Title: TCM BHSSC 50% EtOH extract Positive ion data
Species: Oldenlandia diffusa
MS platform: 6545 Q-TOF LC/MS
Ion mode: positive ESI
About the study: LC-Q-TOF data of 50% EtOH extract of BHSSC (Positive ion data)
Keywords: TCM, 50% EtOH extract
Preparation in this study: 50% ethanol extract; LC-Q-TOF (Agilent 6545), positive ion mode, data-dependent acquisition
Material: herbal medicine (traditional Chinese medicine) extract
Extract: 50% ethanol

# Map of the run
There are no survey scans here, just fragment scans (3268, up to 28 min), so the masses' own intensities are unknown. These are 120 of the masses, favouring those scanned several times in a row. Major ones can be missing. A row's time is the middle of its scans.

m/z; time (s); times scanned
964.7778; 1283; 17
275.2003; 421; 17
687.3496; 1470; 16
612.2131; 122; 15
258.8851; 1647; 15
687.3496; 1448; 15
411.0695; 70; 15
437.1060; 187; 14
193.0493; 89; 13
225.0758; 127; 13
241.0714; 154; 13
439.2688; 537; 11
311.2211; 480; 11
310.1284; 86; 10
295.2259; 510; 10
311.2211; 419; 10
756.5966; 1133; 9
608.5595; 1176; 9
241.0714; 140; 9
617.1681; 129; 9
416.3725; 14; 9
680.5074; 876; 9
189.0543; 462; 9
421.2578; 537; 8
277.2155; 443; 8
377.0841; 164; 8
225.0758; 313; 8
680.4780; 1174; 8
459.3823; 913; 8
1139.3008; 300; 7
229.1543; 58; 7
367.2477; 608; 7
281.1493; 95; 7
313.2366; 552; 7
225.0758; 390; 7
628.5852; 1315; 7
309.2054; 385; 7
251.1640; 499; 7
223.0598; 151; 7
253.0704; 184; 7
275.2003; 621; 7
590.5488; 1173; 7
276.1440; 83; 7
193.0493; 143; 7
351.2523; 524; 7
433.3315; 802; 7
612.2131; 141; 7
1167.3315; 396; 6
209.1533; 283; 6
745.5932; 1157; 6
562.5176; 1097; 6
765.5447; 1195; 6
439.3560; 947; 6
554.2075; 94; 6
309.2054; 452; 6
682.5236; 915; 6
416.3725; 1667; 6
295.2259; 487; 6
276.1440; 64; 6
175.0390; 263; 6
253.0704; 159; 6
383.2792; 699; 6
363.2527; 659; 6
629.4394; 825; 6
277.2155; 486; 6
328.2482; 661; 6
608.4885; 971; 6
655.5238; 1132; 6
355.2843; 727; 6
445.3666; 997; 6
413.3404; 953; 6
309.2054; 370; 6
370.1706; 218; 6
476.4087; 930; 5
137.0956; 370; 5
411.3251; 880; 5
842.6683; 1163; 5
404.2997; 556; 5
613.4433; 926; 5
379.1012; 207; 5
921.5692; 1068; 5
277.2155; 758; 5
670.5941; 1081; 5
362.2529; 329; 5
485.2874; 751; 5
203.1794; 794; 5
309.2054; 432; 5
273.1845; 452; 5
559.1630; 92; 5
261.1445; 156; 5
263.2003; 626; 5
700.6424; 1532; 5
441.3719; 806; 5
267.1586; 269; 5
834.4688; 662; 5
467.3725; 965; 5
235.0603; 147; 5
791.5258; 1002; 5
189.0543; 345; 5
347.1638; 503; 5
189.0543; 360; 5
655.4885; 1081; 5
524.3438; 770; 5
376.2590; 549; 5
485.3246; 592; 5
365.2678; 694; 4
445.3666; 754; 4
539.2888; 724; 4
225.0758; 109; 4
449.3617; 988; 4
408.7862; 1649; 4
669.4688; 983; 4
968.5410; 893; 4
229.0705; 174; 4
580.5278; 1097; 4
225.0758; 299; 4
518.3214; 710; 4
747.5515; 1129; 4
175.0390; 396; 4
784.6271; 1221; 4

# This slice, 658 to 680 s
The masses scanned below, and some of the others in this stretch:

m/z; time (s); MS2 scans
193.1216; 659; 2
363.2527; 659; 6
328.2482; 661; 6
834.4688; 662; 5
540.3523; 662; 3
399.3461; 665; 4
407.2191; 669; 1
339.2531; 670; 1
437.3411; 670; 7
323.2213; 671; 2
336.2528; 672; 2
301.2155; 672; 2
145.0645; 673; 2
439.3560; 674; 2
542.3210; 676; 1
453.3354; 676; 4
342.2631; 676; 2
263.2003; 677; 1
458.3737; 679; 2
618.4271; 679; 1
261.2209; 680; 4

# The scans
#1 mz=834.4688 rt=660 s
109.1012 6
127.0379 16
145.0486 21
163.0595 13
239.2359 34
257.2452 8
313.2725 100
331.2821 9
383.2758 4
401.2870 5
Likely formula C37H68O19 ([M+NH4]+, ion C37H72NO19+). This scan alone may not settle the call. Estimated probability 0.81.
Assigned peaks: 109.1012 C8H13+; 127.0379 C6H7O3+; 145.0486 C6H9O4+; 163.0595 C6H11O5+; 239.2359 C16H31O+; 257.2452 C16H33O2+; 313.2725 C19H37O3+; 331.2821 C19H39O4+; 401.2870 C22H41O6+

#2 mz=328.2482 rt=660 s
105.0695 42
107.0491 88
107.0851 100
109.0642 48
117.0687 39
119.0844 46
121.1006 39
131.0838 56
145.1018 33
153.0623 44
Likely formula C18H30O4 ([M+NH4]+, ion C18H34NO4+). Estimated probability 0.84.
Assigned peaks: 105.0695 C8H9+; 107.0491 C7H7O+; 107.0851 C8H11+; 109.0642 C7H9O+; 117.0687 C9H9+; 119.0844 C9H11+

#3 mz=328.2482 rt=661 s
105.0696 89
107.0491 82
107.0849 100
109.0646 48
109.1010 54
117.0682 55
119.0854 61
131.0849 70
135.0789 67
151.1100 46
Likely formula C18H30O4 ([M+NH4]+, ion C18H34NO4+). Estimated probability 0.87.
Assigned peaks: 105.0696 C8H9+; 107.0491 C7H7O+; 107.0849 C8H11+; 109.0646 C7H9O+; 109.1010 C8H13+; 119.0854 C9H11+; 131.0849 C10H11+; 135.0789 C9H11O+; 151.1100 C10H15O+

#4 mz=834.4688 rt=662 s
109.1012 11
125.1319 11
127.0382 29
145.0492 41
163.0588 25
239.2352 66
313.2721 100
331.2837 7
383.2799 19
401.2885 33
Likely formula C37H68O19 ([M+NH4]+, ion C37H72NO19+). This scan alone may not settle the call. Estimated probability 0.78.
Assigned peaks: 109.1012 C8H13+; 125.1319 C9H17+; 127.0382 C6H7O3+; 145.0492 C6H9O4+; 163.0588 C6H11O5+; 239.2352 C16H31O+; 313.2721 C19H37O3+; 331.2837 C19H39O4+; 383.2799 C25H37NO2+•; 401.2885 C22H41O6+

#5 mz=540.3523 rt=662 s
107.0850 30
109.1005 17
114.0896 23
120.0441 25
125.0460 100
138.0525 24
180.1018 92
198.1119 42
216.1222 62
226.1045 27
By mass alone: 109.1005 C8H13+, 107.0850 C8H11+. Formula: undetermined. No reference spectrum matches.

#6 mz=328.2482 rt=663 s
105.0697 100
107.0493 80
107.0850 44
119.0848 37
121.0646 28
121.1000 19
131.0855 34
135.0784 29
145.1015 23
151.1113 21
Best ion formula, uncertain: C18H34NO4+. This scan alone may not settle the call. Estimated probability 0.82.
Assigned peaks: 105.0697 C8H9+; 107.0493 C7H7O+; 107.0850 C8H11+; 119.0848 C9H11+; 121.0646 C8H9O+; 131.0855 C10H11+; 151.1113 C10H15O+

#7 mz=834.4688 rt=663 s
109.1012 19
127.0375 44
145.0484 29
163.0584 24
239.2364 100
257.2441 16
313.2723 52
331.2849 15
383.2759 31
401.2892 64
Likely formula C37H68O19 ([M+NH4]+, ion C37H72NO19+). Estimated probability 0.80. Class: Glycerolipids. This scan alone may not settle the call.
Assigned peaks: 109.1012 C8H13+; 127.0375 C6H7O3+; 145.0484 C6H9O4+; 163.0584 C6H11O5+; 239.2364 C16H31O+; 313.2723 C19H37O3+; 331.2849 C22H37NO+•; 383.2759 C22H39O5+; 401.2892 C22H41O6+

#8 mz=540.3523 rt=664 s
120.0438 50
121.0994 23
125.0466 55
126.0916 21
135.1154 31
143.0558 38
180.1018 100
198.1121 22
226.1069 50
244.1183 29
Formula: undetermined. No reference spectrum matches.

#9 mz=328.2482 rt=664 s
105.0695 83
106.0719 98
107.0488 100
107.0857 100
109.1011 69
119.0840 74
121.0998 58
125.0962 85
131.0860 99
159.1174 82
Best ion formula, uncertain: C18H34NO4+. This scan alone may not settle the call. Estimated probability 0.81.
Assigned peaks: 105.0695 C8H9+; 107.0488 C7H7O+; 107.0857 C8H11+; 109.1011 C8H13+; 119.0840 C9H11+; 125.0962 C8H13O+

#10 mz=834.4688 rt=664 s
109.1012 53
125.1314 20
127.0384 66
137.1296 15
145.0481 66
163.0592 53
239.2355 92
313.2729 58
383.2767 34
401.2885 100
Likely formula C37H68O19 ([M+NH4]+, ion C37H72NO19+). This scan alone may not settle the call. Estimated probability 0.76.
Assigned peaks: 109.1012 C8H13+; 125.1314 C9H17+; 127.0384 C6H7O3+; 145.0481 C6H9O4+; 163.0592 C6H11O5+; 239.2355 C16H31O+; 313.2729 C19H37O3+; 383.2767 C22H39O5+; 401.2885 C22H41O6+

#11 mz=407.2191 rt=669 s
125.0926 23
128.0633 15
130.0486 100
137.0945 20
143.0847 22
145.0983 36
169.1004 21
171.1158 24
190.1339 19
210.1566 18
By mass alone: 171.1158 C13H15+, 169.1004 C13H13+, 143.0847 C11H11+. Formula: undetermined. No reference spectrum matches.

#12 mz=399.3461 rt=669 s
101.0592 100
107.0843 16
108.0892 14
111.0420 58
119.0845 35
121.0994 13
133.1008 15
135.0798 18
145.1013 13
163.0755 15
Likely formula C24H46O4 ([M+H]+, ion C24H47O4+). Estimated probability 0.78.
Assigned peaks: 101.0592 C5H9O2+; 107.0843 C8H11+; 119.0845 C9H11+; 135.0798 C9H11O+; 145.1013 C11H13+
Candidates for C24H46O4 [M+H]+, with the chance of each: bis(7-methyloctyl) hexanedioate, CC(C)CCCCCCOC(=O)CCCCC(=O)OCCCCCCC(C)C 9%; 6-octadecoxy-6-oxohexanoic acid, CCCCCCCCCCCCCCCCCCOC(=O)CCCCC(=O)O 5%; dinonyl hexanedioate, CCCCCCCCCOC(=O)CCCCC(=O)OCCCCCCCCC 4%; not listed 82%

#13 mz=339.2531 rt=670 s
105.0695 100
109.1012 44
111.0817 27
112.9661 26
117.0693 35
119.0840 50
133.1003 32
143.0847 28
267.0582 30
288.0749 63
By mass alone: 117.0693 C9H9+, 109.1012 C8H13+, 105.0695 C8H9+. Formula: undetermined. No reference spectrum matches.

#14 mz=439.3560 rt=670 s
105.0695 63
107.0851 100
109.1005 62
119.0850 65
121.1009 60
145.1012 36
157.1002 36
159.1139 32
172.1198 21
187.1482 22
Ion formula C30H47O2+; adduct and structure open. Estimated probability 1.00.
Assigned peaks: 105.0695 C8H9+; 107.0851 C8H11+; 109.1005 C8H13+; 119.0850 C9H11+; 145.1012 C11H13+; 157.1002 C12H13+; 187.1482 C14H19+

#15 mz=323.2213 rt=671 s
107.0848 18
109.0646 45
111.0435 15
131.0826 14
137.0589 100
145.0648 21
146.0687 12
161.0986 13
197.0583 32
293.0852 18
Likely formula C19H30O4 ([M+H]+, ion C19H31O4+). Estimated probability 0.77.
Assigned peaks: 107.0848 C8H11+; 109.0646 C7H9O+; 111.0435 C6H7O2+; 137.0589 C8H9O2+; 145.0648 C10H9O+
Candidates for C19H30O4 [M+H]+, with the chance of each: 8-Gingerol, CCCCCCCC(O)CC(=O)CCc1ccc(O)c(OC)c1 23%; Rapanone, CCCCCCCCCCCCCC1=C(O)C(=O)C=C(O)C1=O 17%; not listed 60%

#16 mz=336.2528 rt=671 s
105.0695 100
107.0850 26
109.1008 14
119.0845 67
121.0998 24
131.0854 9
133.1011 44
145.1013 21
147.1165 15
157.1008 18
Ion formula C20H34NO3+; adduct and structure open. Estimated probability 1.00.
Assigned peaks: 105.0695 C8H9+; 107.0850 C8H11+; 109.1008 C8H13+; 119.0845 C9H11+; 131.0854 C10H11+; 145.1013 C11H13+; 147.1165 C11H15+; 157.1008 C12H13+

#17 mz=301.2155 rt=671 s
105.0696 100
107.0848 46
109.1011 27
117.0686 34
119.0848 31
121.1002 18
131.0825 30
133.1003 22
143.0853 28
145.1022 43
Tentatively Grandiflorenic acid, C=C1CC23CCC4C(C)(C(=O)O)CCCC4(C)C2=CCC1C3 or a related isomer (C20H28O2, [M+H]+). Estimated probability 0.64.
Assigned peaks: 105.0696 C8H9+; 107.0848 C8H11+; 109.1011 C8H13+; 117.0686 C9H9+; 119.0848 C9H11+; 143.0853 C11H11+
Candidates for C20H28O2 [M+H]+, with the chance of each: Grandiflorenic acid, C=C1CC23CCC4C(C)(C(=O)O)CCCC4(C)C2=CCC1C3 20%; Etynodiol, C#CC1(O)CCC2C3CCC4=CC(O)CCC4C3CCC21C 4%; not listed 76%

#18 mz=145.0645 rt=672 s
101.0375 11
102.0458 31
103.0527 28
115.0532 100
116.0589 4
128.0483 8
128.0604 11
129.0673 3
Likely formula C10H8O ([M+H]+, ion C10H9O+). Estimated probability 0.86.
Assigned peaks: 101.0375 C8H5+ (C2H4O lost); 102.0458 C8H6+•; 115.0532 C9H7+ (CH2O lost)

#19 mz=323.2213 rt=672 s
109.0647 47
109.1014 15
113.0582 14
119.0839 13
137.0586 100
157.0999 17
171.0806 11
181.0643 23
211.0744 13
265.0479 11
Tentatively Rapanone, CCCCCCCCCCCCCC1=C(O)C(=O)C=C(O)C1=O or a related isomer (C19H30O4, [M+H]+). Estimated probability 0.56.
Assigned peaks: 109.0647 C7H9O+; 109.1014 C8H13+; 113.0582 C6H9O2+; 137.0586 C8H9O2+; 157.0999 C12H13+; 171.0806 C12H11O+

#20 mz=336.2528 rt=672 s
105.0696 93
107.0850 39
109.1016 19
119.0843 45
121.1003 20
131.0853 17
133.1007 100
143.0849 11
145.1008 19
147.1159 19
Ion formula C20H34NO3+; adduct and structure open. Estimated probability 1.00.
Assigned peaks: 105.0696 C8H9+; 107.0850 C8H11+; 109.1016 C8H13+; 119.0843 C9H11+; 131.0853 C10H11+; 143.0849 C11H11+; 145.1008 C11H13+; 147.1159 C11H15+

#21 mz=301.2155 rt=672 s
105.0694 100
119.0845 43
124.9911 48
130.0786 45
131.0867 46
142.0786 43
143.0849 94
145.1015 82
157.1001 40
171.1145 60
Ion formula C20H29O2+; adduct and structure open.

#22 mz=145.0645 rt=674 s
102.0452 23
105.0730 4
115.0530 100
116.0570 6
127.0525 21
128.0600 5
Likely formula C10H8O ([M+H]+, ion C10H9O+). Estimated probability 0.86.
Assigned peaks: 102.0452 C8H6+•; 115.0530 C9H7+ (CH2O lost)

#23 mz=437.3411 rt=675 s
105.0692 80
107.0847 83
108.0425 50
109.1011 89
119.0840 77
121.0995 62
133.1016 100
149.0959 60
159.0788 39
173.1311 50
Best ion formula, uncertain: C30H45O2+.

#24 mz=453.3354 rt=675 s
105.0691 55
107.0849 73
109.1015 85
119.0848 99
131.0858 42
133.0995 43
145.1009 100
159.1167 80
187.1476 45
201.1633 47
Ion formula C30H45O3+; adduct and structure open. Estimated probability 1.00.
Assigned peaks: 105.0691 C8H9+; 107.0849 C8H11+; 109.1015 C8H13+; 119.0848 C9H11+; 131.0858 C10H11+; 145.1009 C11H13+; 159.1167 C12H15+; 187.1476 C14H19+; 201.1633 C15H21+

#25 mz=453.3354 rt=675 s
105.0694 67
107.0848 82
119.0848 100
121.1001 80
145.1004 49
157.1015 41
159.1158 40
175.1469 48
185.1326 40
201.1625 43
Ion formula C30H45O3+; adduct and structure open. Estimated probability 1.00.
Assigned peaks: 105.0694 C8H9+; 107.0848 C8H11+; 119.0848 C9H11+; 145.1004 C11H13+; 159.1158 C12H15+; 175.1469 C13H19+; 201.1625 C15H21+

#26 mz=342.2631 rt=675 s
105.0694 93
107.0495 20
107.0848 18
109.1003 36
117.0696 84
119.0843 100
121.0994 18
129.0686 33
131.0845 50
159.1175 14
Best ion formula, uncertain: C19H36NO4+. Estimated probability 0.81.
Assigned peaks: 105.0694 C8H9+; 107.0495 C7H7O+; 107.0848 C8H11+; 109.1003 C8H13+; 117.0696 C9H9+; 119.0843 C9H11+; 129.0686 C10H9+; 131.0845 C10H11+

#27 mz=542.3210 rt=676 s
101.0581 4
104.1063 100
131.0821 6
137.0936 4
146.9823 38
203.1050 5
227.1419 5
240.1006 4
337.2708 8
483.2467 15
A weak lead: LPC 20:5, C28H48NO7P, [M+H]+. Estimated probability 0.57.
Assigned peaks: 104.1063 C5H14NO+; 203.1050 C13H15O2+; 227.1419 C16H19O+; 240.1006 C15H14NO2+; 337.2708 C21H37O3+; 483.2467 C25H40O7P+ (C3H9N lost)

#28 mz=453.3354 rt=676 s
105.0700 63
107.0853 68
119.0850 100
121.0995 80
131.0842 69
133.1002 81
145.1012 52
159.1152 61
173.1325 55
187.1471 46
Ion formula C30H45O3+; adduct and structure open. Estimated probability 1.00.
Assigned peaks: 105.0700 C8H9+; 107.0853 C8H11+; 119.0850 C9H11+; 131.0842 C10H11+; 145.1012 C11H13+; 159.1152 C12H15+; 173.1325 C13H17+; 187.1471 C14H19+

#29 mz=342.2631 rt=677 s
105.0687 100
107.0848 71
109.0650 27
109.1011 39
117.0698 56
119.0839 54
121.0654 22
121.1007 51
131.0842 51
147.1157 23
Ion formula C19H36NO4+; adduct and structure open. Estimated probability 0.94.
Assigned peaks: 105.0687 C8H9+; 107.0848 C8H11+; 109.0650 C7H9O+; 109.1011 C8H13+; 117.0698 C9H9+; 131.0842 C10H11+; 147.1157 C11H15+

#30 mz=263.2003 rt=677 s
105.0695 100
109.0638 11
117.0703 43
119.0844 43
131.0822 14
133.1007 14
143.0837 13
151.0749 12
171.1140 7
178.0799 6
Ion formula C17H27O2+; adduct and structure open. Estimated probability 1.00.
Assigned peaks: 105.0695 C8H9+; 109.0638 C7H9O+; 119.0844 C9H11+; 151.0749 C9H11O2+

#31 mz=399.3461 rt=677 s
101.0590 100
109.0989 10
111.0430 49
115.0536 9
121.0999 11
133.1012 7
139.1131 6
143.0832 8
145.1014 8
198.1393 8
Likely formula C24H46O4 ([M+H]+, ion C24H47O4+). Estimated probability 0.78.
Assigned peaks: 101.0590 C5H9O2+; 111.0430 C6H7O2+; 115.0536 C9H7+; 145.1014 C11H13+

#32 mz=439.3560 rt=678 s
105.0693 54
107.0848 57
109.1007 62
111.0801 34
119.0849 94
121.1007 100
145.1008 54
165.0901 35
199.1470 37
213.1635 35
Ion formula C30H47O2+; adduct and structure open. Estimated probability 0.94.
Assigned peaks: 105.0693 C8H9+; 107.0848 C8H11+; 109.1007 C8H13+; 111.0801 C7H11O+; 119.0849 C9H11+; 145.1008 C11H13+; 165.0901 C10H13O2+; 199.1470 C15H19+; 213.1635 C16H21+

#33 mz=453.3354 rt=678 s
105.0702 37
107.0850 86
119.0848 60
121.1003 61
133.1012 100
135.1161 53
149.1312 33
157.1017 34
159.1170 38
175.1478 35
Ion formula C30H45O3+; adduct and structure open. Estimated probability 1.00.
Assigned peaks: 105.0702 C8H9+; 107.0850 C8H11+; 119.0848 C9H11+; 135.1161 C10H15+; 149.1312 C11H17+; 175.1478 C13H19+

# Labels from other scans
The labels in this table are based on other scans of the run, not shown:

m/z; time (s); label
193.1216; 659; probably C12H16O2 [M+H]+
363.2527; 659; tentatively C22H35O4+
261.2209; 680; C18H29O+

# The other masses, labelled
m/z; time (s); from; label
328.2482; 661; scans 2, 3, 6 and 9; probably C18H30O4 [M+NH4]+
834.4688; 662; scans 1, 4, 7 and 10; probably C37H68O19 [M+NH4]+
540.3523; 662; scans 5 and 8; unknown
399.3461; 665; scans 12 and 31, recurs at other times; probably C24H46O4 [M+H]+ (perhaps background, or a peak's tail)
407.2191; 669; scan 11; unknown
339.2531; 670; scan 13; unknown
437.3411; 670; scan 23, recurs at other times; tentatively C30H45O2+ (perhaps background, or a peak's tail)
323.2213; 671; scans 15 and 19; tentatively Rapanone or an isomer, C19H30O4 [M+H]+
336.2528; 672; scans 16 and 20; C20H34NO3+
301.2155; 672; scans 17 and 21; tentatively Grandiflorenic acid or an isomer, C20H28O2 [M+H]+
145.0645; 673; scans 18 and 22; probably C10H8O [M+H]+
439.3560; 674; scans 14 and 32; C30H47O2+
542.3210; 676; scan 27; tentatively LPC 20:5, C28H48NO7P [M+H]+
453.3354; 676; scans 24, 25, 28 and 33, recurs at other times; C30H45O3+ (perhaps background, or a peak's tail)
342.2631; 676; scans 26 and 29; tentatively C19H36NO4+
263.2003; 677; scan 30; C17H27O2+
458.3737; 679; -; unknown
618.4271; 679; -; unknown